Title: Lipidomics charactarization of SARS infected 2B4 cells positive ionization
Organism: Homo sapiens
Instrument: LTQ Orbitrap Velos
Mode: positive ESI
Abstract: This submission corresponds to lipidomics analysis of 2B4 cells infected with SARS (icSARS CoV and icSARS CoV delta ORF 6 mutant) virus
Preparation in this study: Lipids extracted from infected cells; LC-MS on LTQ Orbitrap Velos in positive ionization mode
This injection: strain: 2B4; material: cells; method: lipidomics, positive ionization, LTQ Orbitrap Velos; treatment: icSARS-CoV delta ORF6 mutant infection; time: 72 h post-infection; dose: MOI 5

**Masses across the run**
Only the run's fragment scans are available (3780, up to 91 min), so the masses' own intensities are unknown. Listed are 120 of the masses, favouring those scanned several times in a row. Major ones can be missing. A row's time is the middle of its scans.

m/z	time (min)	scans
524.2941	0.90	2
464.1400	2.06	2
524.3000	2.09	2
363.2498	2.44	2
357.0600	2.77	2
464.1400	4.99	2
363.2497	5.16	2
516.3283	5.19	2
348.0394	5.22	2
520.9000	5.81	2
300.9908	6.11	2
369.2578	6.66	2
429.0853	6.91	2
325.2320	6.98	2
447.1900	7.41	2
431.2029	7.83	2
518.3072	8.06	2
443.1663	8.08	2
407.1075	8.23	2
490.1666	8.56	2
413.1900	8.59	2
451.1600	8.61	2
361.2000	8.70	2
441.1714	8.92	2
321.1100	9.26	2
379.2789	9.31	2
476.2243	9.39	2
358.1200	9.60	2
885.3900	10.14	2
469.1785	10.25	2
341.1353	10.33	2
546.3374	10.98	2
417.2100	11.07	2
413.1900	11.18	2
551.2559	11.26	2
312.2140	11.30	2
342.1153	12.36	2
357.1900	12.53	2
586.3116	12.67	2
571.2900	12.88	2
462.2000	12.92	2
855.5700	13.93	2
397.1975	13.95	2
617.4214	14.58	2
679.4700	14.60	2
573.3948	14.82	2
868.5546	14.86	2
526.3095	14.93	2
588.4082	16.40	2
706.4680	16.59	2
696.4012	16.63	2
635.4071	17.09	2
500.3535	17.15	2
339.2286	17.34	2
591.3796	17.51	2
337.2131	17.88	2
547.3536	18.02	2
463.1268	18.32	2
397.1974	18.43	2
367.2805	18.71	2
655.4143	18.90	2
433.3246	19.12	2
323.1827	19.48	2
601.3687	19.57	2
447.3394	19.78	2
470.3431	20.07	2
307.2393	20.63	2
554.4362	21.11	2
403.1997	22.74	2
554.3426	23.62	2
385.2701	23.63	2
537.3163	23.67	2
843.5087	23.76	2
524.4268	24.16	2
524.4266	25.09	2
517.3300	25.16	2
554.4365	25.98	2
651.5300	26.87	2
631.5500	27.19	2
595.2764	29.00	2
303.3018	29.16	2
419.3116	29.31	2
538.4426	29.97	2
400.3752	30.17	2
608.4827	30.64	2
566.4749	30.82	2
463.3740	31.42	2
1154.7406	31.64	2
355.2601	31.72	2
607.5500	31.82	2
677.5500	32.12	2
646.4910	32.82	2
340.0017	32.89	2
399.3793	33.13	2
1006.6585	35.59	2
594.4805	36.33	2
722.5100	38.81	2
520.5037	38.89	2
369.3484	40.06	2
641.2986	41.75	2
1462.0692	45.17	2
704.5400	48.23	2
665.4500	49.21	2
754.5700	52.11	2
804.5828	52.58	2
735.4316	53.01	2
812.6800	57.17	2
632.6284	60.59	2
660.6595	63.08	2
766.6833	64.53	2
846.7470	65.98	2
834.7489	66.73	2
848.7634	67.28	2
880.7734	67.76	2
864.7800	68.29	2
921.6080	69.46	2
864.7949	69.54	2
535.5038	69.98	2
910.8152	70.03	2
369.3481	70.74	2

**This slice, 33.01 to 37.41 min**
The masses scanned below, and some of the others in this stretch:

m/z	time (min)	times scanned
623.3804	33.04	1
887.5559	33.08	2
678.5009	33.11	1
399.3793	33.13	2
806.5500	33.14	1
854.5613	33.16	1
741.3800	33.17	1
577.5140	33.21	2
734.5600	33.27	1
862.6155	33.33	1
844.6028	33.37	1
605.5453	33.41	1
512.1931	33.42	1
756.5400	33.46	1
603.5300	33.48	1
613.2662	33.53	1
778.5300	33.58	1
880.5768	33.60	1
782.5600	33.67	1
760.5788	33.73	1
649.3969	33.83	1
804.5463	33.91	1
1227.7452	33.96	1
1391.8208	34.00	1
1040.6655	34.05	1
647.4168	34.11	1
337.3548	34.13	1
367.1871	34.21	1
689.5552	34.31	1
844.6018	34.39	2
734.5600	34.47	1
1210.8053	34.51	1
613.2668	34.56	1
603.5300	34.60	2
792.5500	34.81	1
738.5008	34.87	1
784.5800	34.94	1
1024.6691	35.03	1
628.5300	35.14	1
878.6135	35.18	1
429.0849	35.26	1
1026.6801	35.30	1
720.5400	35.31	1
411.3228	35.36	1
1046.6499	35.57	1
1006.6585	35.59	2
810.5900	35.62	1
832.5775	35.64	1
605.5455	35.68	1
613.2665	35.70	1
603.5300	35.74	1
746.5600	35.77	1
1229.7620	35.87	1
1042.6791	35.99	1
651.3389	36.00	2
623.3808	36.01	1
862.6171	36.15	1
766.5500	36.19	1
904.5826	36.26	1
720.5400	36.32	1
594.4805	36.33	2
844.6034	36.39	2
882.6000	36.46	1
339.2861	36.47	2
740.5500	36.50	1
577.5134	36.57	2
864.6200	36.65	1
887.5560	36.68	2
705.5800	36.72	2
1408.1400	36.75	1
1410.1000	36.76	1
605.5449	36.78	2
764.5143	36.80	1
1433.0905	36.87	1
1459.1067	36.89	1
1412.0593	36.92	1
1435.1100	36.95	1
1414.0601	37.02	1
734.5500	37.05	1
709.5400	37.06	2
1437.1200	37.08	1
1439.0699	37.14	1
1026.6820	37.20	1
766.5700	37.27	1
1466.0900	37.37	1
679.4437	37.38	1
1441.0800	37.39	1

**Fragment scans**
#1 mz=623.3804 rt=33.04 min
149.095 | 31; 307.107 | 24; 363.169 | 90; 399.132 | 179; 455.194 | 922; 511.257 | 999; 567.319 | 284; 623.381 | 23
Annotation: Ranked ion formulas (unconfirmed): C38H56O5P+, score 0.47. Precursor loses C4H8 to 567.319.

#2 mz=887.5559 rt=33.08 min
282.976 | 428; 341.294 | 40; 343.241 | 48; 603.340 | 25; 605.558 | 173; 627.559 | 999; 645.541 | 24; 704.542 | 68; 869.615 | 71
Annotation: Ion C45H85NaO13P+, likely [M+Na]+ of C45H85O13P; structure open. (p = 0.93). Likely class: Glycerophospholipids. This scan alone may not settle the call.
Peak formulas, by exact mass:
- 343.241 = C26H31+

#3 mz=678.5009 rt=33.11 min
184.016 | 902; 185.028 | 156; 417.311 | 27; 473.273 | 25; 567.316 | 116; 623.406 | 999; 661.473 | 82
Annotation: The ion is C36H73NO8P+. This scan alone may not settle the call. Much of the strong signal is not assigned to this ion.

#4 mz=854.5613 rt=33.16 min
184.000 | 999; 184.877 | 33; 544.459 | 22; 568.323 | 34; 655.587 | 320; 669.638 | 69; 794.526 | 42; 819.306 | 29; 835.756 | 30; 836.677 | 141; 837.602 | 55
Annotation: A weak lead: PC 42:10, C50H80NO8P, [M+H]+. This scan alone may not settle the call. (p = 0.68).
Peak formulas, by exact mass:
- 184.000 = C3H7NO6P+

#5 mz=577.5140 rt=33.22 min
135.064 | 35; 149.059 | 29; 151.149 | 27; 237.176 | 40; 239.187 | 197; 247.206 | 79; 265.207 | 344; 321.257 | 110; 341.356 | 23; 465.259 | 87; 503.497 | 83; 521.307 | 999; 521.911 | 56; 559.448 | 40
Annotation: Best ion formula, uncertain: C37H69O4+. This scan alone may not settle the call. Much of the strong signal is not assigned to this ion.

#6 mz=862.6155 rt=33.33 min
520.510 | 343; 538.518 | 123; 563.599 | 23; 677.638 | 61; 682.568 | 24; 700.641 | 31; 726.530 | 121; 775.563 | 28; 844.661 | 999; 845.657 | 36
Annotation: Best ion formula, uncertain: C46H88NO13+. This scan alone may not settle the call. Much of the strong signal is not assigned to this ion.

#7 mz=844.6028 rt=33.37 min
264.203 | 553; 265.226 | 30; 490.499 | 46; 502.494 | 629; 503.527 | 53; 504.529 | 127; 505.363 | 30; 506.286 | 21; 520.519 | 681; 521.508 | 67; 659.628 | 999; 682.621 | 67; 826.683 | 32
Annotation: Best ion formula, uncertain: C46H87NO10P+. This scan alone may not settle the call. (p = 0.51).
Peak formulas, by exact mass:
- 682.621 = C42H85NO3P+ loss of C4H2O7
- 659.628 = C44H83O3+ loss of C2H4NO7P
- 502.494 = C34H64NO+

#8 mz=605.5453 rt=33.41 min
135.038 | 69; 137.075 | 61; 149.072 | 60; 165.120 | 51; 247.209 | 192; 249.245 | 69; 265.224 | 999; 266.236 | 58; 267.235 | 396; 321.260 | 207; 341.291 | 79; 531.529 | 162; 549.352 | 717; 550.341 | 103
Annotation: The ion is C39H73O4+. This scan alone may not settle the call.

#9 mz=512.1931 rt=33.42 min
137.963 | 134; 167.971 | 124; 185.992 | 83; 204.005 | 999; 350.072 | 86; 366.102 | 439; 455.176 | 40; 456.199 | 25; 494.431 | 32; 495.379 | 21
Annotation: [M+H-H2O]+ of C20H35NO15; a weak lead is globo-H, CC(=O)NC1C(O)OC(CO)C(O)C1OC1OC(CO)C(O)C(O)C1OC1OC(C)C(O)C(O)C1O or something close to it. (p = 0.52). Likely class: Organooxygen compounds. This scan alone may not settle the call.
Possible structures for C20H35NO15 [M+H-H2O]+ (probability):
- globo-H, CC(=O)NC1C(O)OC(CO)C(O)C1OC1OC(CO)C(O)C(O)C1OC1OC(C)C(O)C(O)C1O 28%
- Glycan Le-X Trisaccharide, CC(=O)NC1C(O)OC(CO)C(OC2OC(CO)C(O)C(O)C2O)C1OC1OC(C)C(O)C(O)C1O 7%
- Glycan Le-A Trisaccharide, CC(=O)NC1C(O)OC(CO)C(OC2OC(C)C(O)C(O)C2O)C1OC1OC(CO)C(O)C(O)C1O 5%
- not listed 60%

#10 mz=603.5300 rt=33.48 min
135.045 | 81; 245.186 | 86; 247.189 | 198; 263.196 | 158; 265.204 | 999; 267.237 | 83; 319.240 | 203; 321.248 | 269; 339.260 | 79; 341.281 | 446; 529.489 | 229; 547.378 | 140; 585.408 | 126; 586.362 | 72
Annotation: The ion is C39H71O4+. This scan alone may not settle the call.

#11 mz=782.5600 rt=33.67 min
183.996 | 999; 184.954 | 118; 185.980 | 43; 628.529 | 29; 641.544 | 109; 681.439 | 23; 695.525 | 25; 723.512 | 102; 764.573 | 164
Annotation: Best ion formula, uncertain: C42H82NNaO8P+. Another ion of the same compound would help confirm this. (p = 0.85).
Peak formulas, by exact mass:
- 641.544 = C40H74NaO4+ loss of C2H8NO4P
- 183.996 = CH8NNaO6P+

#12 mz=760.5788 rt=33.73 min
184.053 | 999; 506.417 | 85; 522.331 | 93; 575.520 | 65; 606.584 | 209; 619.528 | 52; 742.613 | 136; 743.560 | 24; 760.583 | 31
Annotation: Best ion formula, uncertain: C42H83NO8P+. This scan alone may not settle the call.

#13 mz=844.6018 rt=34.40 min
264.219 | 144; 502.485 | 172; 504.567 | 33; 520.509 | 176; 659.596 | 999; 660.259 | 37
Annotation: phosphatidylserine; PS 40:2; C46H86NO10P; [M+H]+. Only the total of carbons and double bonds is known.

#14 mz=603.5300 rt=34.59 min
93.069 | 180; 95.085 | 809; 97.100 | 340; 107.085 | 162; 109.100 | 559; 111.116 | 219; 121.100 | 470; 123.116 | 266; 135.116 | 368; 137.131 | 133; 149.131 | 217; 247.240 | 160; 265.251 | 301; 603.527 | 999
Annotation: Ion C39H71O4+, likely [M+H-H2O]+ of C39H72O5; structure open. (p = 0.95). Likely class: Glycerolipids.
Peak formulas, by exact mass:
- 603.527 = C39H71O4+ (precursor)
- 265.251 = C18H33O+
- 247.240 = C18H31+
- 149.131 = C11H17+
- 137.131 = C10H17+
- 135.116 = C10H15+
- 123.116 = C9H15+
- 121.100 = C9H13+
- 111.116 = C8H15+
- 109.100 = C8H13+
- 107.085 = C8H11+
- 97.100 = C7H13+
- 95.085 = C7H11+
- 93.069 = C7H9+

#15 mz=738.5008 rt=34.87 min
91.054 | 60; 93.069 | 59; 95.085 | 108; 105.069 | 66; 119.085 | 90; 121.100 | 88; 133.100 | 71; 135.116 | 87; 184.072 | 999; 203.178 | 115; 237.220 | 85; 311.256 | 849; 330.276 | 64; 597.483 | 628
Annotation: The ion is C41H73NO8P+. (p = 1.00). Likely class: Glycerophospholipids.
Peak formulas, by exact mass:
- 597.483 = C39H65O4+ loss of C2H8NO4P
- 330.276 = C22H36NO+
- 311.256 = C19H35O3+
- 237.220 = C16H29O+
- 203.178 = C15H23+
- 184.072 = C5H15NO4P+
- 135.116 = C10H15+
- 133.100 = C10H13+
- 121.100 = C9H13+
- 119.085 = C9H11+
- 105.069 = C8H9+
- 95.085 = C7H11+
- 93.069 = C7H9+
- 91.054 = C7H7+

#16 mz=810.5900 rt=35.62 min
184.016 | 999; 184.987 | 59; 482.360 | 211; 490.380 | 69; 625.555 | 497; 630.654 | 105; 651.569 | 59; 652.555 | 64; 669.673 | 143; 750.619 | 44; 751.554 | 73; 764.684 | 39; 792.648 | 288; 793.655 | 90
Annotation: Best ion formula, uncertain: C46H85NO8P+. This scan alone may not settle the call.

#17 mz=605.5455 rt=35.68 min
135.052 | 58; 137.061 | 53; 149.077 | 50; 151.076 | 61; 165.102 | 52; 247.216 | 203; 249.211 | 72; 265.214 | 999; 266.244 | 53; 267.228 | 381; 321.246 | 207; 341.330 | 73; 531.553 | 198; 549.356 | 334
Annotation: Best ion formula, uncertain: C39H73O4+.

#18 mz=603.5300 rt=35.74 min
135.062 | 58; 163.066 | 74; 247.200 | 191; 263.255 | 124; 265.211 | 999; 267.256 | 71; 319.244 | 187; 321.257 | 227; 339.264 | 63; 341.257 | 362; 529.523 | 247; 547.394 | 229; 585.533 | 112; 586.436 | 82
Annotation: Best ion formula, uncertain: C39H71O4+.

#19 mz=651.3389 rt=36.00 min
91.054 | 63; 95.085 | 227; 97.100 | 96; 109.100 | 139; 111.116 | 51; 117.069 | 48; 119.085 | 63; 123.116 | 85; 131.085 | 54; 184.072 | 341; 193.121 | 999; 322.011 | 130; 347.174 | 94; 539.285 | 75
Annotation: Fragments with one fitting formula: 131.085 C10H11+, 123.116 C9H15+, 119.085 C9H11+, 111.116 C8H15+, 109.100 C8H13+, 97.100 C7H13+, 95.085 C7H11+, 91.054 C7H7+.

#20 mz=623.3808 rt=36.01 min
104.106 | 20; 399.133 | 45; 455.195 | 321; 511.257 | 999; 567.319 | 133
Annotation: Ranked ion formulas (unconfirmed): C28H55N4O11+, score 0.09. Precursor loses C4H8 to 567.319.

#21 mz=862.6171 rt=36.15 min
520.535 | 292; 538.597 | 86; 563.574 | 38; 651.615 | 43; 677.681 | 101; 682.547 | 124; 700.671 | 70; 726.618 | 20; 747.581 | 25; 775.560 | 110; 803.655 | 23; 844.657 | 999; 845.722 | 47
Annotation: Best ion formula, uncertain: C46H88NO13+. This scan alone may not settle the call. Much of the strong signal is not assigned to this ion.

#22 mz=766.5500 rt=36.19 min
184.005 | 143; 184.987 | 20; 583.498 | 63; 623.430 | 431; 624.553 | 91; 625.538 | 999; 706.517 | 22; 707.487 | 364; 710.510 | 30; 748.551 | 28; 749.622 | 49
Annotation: Best ion formula, uncertain: C40H81NO10P+. (p = 0.83). Likely class: Glycerophospholipids. This scan alone may not settle the call.
Peak formulas, by exact mass:
- 625.538 = C38H73O6+ loss of C2H8NO4P
- 624.553 = C38H74NO5+ loss of C2H7O5P

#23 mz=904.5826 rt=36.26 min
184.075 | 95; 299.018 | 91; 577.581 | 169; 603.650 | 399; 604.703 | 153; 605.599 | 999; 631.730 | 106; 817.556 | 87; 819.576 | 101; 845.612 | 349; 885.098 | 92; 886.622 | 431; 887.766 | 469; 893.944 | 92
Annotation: Best ion formula, uncertain: C47H87NO13P+.

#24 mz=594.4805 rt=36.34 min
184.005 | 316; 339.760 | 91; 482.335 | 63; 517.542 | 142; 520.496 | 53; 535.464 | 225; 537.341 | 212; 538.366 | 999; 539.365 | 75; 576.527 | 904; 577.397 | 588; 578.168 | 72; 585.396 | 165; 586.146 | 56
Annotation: The ion is C32H69NO6P+. This scan alone may not settle the call. Much of the strong signal is not assigned to this ion.

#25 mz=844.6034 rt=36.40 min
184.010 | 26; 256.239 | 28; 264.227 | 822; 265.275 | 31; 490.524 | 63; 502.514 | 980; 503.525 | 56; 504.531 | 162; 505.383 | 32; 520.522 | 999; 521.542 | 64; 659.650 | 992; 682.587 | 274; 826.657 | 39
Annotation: Best ion formula, uncertain: C46H86NO12+. This scan alone may not settle the call.

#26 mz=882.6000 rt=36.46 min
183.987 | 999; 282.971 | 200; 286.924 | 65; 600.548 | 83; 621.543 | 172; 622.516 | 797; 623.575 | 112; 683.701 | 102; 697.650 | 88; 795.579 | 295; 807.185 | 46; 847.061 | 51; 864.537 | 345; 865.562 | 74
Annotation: Best ion formula, uncertain: C45H89NO13P+. Another ion of the same compound would help confirm this.

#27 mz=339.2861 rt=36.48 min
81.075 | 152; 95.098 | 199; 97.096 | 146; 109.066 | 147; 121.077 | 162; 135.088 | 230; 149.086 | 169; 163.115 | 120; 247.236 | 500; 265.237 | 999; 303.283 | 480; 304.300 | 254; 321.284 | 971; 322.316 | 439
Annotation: Unknown.

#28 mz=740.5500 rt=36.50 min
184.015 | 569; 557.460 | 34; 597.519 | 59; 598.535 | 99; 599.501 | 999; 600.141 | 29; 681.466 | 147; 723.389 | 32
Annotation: A weak lead: PC O-34:4, C42H78NO7P, [M+H]+. This scan alone may not settle the call. (p = 0.68).
Peak formulas, by exact mass:
- 599.501 = C39H67O4+
- 597.519 = C40H69O3+
- 184.015 = C7H7NO3P+

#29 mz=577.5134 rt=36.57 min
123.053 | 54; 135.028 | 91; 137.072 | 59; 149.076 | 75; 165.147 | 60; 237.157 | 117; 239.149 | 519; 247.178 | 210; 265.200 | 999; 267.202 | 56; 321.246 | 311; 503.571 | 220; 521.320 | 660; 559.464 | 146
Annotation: Best ion formula, uncertain: C37H69O4+. This scan alone may not settle the call.

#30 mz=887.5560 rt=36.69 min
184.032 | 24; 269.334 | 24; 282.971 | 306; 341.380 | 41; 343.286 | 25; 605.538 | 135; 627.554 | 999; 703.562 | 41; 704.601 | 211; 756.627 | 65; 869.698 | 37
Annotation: Ion C45H85NaO13P+, likely [M+Na]+ of C45H85O13P; structure open. (p = 0.93) Likely class: Glycerophospholipids. This scan alone may not settle the call.

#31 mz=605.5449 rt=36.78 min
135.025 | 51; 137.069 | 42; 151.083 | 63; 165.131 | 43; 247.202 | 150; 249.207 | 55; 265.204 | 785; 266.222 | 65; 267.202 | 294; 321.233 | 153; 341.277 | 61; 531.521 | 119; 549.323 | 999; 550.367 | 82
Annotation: The ion is C39H73O4+. This scan alone may not settle the call.

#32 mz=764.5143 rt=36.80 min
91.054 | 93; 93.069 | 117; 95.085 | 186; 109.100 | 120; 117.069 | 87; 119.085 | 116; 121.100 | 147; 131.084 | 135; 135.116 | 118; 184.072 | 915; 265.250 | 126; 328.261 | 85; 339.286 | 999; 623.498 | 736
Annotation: The ion is C43H75NO8P+. (p = 1.00). Likely class: Glycerophospholipids.
Peak formulas, by exact mass:
- 623.498 = C41H67O4+ loss of C2H8NO4P
- 339.286 = C21H39O3+
- 328.261 = C22H34NO+
- 265.250 = C18H33O+
- 184.072 = C5H15NO4P+
- 135.116 = C10H15+
- 131.084 = C10H11+
- 121.100 = C9H13+
- 119.085 = C9H11+
- 117.069 = C9H9+
- 109.100 = C8H13+
- 95.085 = C7H11+
- 93.069 = C7H9+
- 91.054 = C7H7+

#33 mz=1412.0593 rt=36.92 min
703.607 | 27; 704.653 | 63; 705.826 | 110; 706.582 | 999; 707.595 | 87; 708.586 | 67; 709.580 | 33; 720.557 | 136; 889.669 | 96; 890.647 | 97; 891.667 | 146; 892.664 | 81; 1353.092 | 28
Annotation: Best ion formula, uncertain: C76H153N2O16P2+. Another ion of the same compound would help confirm this. Much of the strong signal is not assigned to this ion.

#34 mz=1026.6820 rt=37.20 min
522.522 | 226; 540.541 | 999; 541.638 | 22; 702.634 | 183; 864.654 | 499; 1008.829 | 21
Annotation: Best ion formula, uncertain: C52H100NO18+. This scan alone may not settle the call. Much of the strong signal is not assigned to this ion.

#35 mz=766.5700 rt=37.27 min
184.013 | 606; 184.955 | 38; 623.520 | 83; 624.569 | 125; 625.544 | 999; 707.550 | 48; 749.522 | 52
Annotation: Best ion formula, uncertain: C44H81NO7P+. This scan alone may not settle the call. (p = 0.62).
Peak formulas, by exact mass:
- 624.569 = C42H74NO2+ loss of C2H7O5P

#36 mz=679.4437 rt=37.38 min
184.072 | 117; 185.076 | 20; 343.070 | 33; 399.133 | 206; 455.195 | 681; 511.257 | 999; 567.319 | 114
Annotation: Ion C42H64O5P+, likely [M+H]+ of C42H63O5P; structure open. (p = 0.79). Likely class: Organic phosphoric acids and derivatives.
Peak formulas, by exact mass:
- 567.319 = C34H48O5P+ loss of C8H16
- 511.257 = C30H40O5P+ loss of C12H24
- 455.195 = C26H32O5P+
- 399.133 = C22H24O5P+

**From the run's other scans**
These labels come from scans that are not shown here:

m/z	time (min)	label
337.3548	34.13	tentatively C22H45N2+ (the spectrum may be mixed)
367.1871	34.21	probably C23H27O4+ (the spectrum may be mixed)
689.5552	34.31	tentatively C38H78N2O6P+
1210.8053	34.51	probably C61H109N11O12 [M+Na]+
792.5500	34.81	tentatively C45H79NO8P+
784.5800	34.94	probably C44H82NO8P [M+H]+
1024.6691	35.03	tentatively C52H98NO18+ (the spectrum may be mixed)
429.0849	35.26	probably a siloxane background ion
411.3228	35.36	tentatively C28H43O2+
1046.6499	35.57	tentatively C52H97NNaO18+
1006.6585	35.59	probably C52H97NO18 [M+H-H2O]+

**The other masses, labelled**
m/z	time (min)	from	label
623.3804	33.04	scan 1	unassigned
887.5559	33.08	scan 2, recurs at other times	probably C45H85O13P [M+Na]+ (perhaps background, or a peak's tail)
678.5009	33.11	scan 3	probably C36H73NO8P+ (the spectrum may be mixed)
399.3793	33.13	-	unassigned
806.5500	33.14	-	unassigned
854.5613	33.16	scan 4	tentatively PC 42:10, C50H80NO8P [M+H]+
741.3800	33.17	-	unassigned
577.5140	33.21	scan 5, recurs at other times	tentatively C37H69O4+ (the spectrum may be mixed) (perhaps background, or a peak's tail)
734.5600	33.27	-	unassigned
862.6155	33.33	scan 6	tentatively C46H88NO13+ (the spectrum may be mixed)
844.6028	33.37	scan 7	tentatively C46H87NO10P+
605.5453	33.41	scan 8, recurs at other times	probably C39H73O4+ (perhaps background, or a peak's tail)
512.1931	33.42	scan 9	tentatively globo-H or an isomer, C20H35NO15 [M+H-H2O]+
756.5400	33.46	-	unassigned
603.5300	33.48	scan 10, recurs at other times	probably C39H71O4+ (perhaps background, or a peak's tail)
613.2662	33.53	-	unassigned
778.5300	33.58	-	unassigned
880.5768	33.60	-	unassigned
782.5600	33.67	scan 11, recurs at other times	tentatively C42H82NNaO8P+ (perhaps background, or a peak's tail)
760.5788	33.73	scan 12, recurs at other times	tentatively C42H83NO8P+ (perhaps background, or a peak's tail)
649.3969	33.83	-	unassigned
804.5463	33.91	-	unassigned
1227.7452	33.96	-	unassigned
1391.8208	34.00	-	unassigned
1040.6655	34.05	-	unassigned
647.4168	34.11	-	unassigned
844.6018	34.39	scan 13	PS 40:2, C46H86NO10P [M+H]+
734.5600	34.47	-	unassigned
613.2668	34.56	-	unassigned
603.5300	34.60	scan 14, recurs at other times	probably C39H72O5 [M+H-H2O]+ (perhaps background, or a peak's tail)
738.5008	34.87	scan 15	C41H73NO8P+
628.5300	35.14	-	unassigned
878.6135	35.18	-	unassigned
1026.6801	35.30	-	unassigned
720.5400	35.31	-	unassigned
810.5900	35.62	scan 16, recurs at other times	tentatively C46H85NO8P+ (perhaps background, or a peak's tail)
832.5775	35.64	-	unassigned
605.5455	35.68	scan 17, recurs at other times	tentatively C39H73O4+ (perhaps background, or a peak's tail)
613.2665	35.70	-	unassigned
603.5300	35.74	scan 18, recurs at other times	tentatively C39H71O4+ (perhaps background, or a peak's tail)
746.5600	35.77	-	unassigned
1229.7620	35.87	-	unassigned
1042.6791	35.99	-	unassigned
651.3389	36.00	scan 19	unassigned
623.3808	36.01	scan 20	unassigned
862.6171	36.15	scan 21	tentatively C46H88NO13+ (the spectrum may be mixed)
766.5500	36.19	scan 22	tentatively C40H81NO10P+
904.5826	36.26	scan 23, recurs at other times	tentatively C47H87NO13P+ (perhaps background, or a peak's tail)
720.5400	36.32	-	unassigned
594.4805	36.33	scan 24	probably C32H69NO6P+ (the spectrum may be mixed)
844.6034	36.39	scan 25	tentatively C46H86NO12+
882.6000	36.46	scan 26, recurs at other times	tentatively C45H89NO13P+ (perhaps background, or a peak's tail)
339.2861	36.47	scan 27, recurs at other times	unassigned (perhaps background, or a peak's tail)
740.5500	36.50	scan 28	tentatively PC O-34:4, C42H78NO7P [M+H]+
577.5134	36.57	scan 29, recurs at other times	tentatively C37H69O4+ (perhaps background, or a peak's tail)
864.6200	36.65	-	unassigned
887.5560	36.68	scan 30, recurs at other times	probably C45H85O13P [M+Na]+ (perhaps background, or a peak's tail)
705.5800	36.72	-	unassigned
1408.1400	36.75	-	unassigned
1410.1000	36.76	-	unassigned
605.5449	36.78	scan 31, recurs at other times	probably C39H73O4+ (perhaps background, or a peak's tail)
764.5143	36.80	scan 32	C43H75NO8P+
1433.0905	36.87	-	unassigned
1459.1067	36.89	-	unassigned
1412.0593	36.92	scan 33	tentatively C76H153N2O16P2+ (the spectrum may be mixed)
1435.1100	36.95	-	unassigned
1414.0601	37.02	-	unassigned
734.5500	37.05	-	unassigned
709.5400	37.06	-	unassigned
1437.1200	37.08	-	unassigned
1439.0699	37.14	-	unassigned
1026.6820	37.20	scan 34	tentatively C52H100NO18+ (the spectrum may be mixed)
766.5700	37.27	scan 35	tentatively C44H81NO7P+
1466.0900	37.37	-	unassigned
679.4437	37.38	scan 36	probably C42H63O5P [M+H]+
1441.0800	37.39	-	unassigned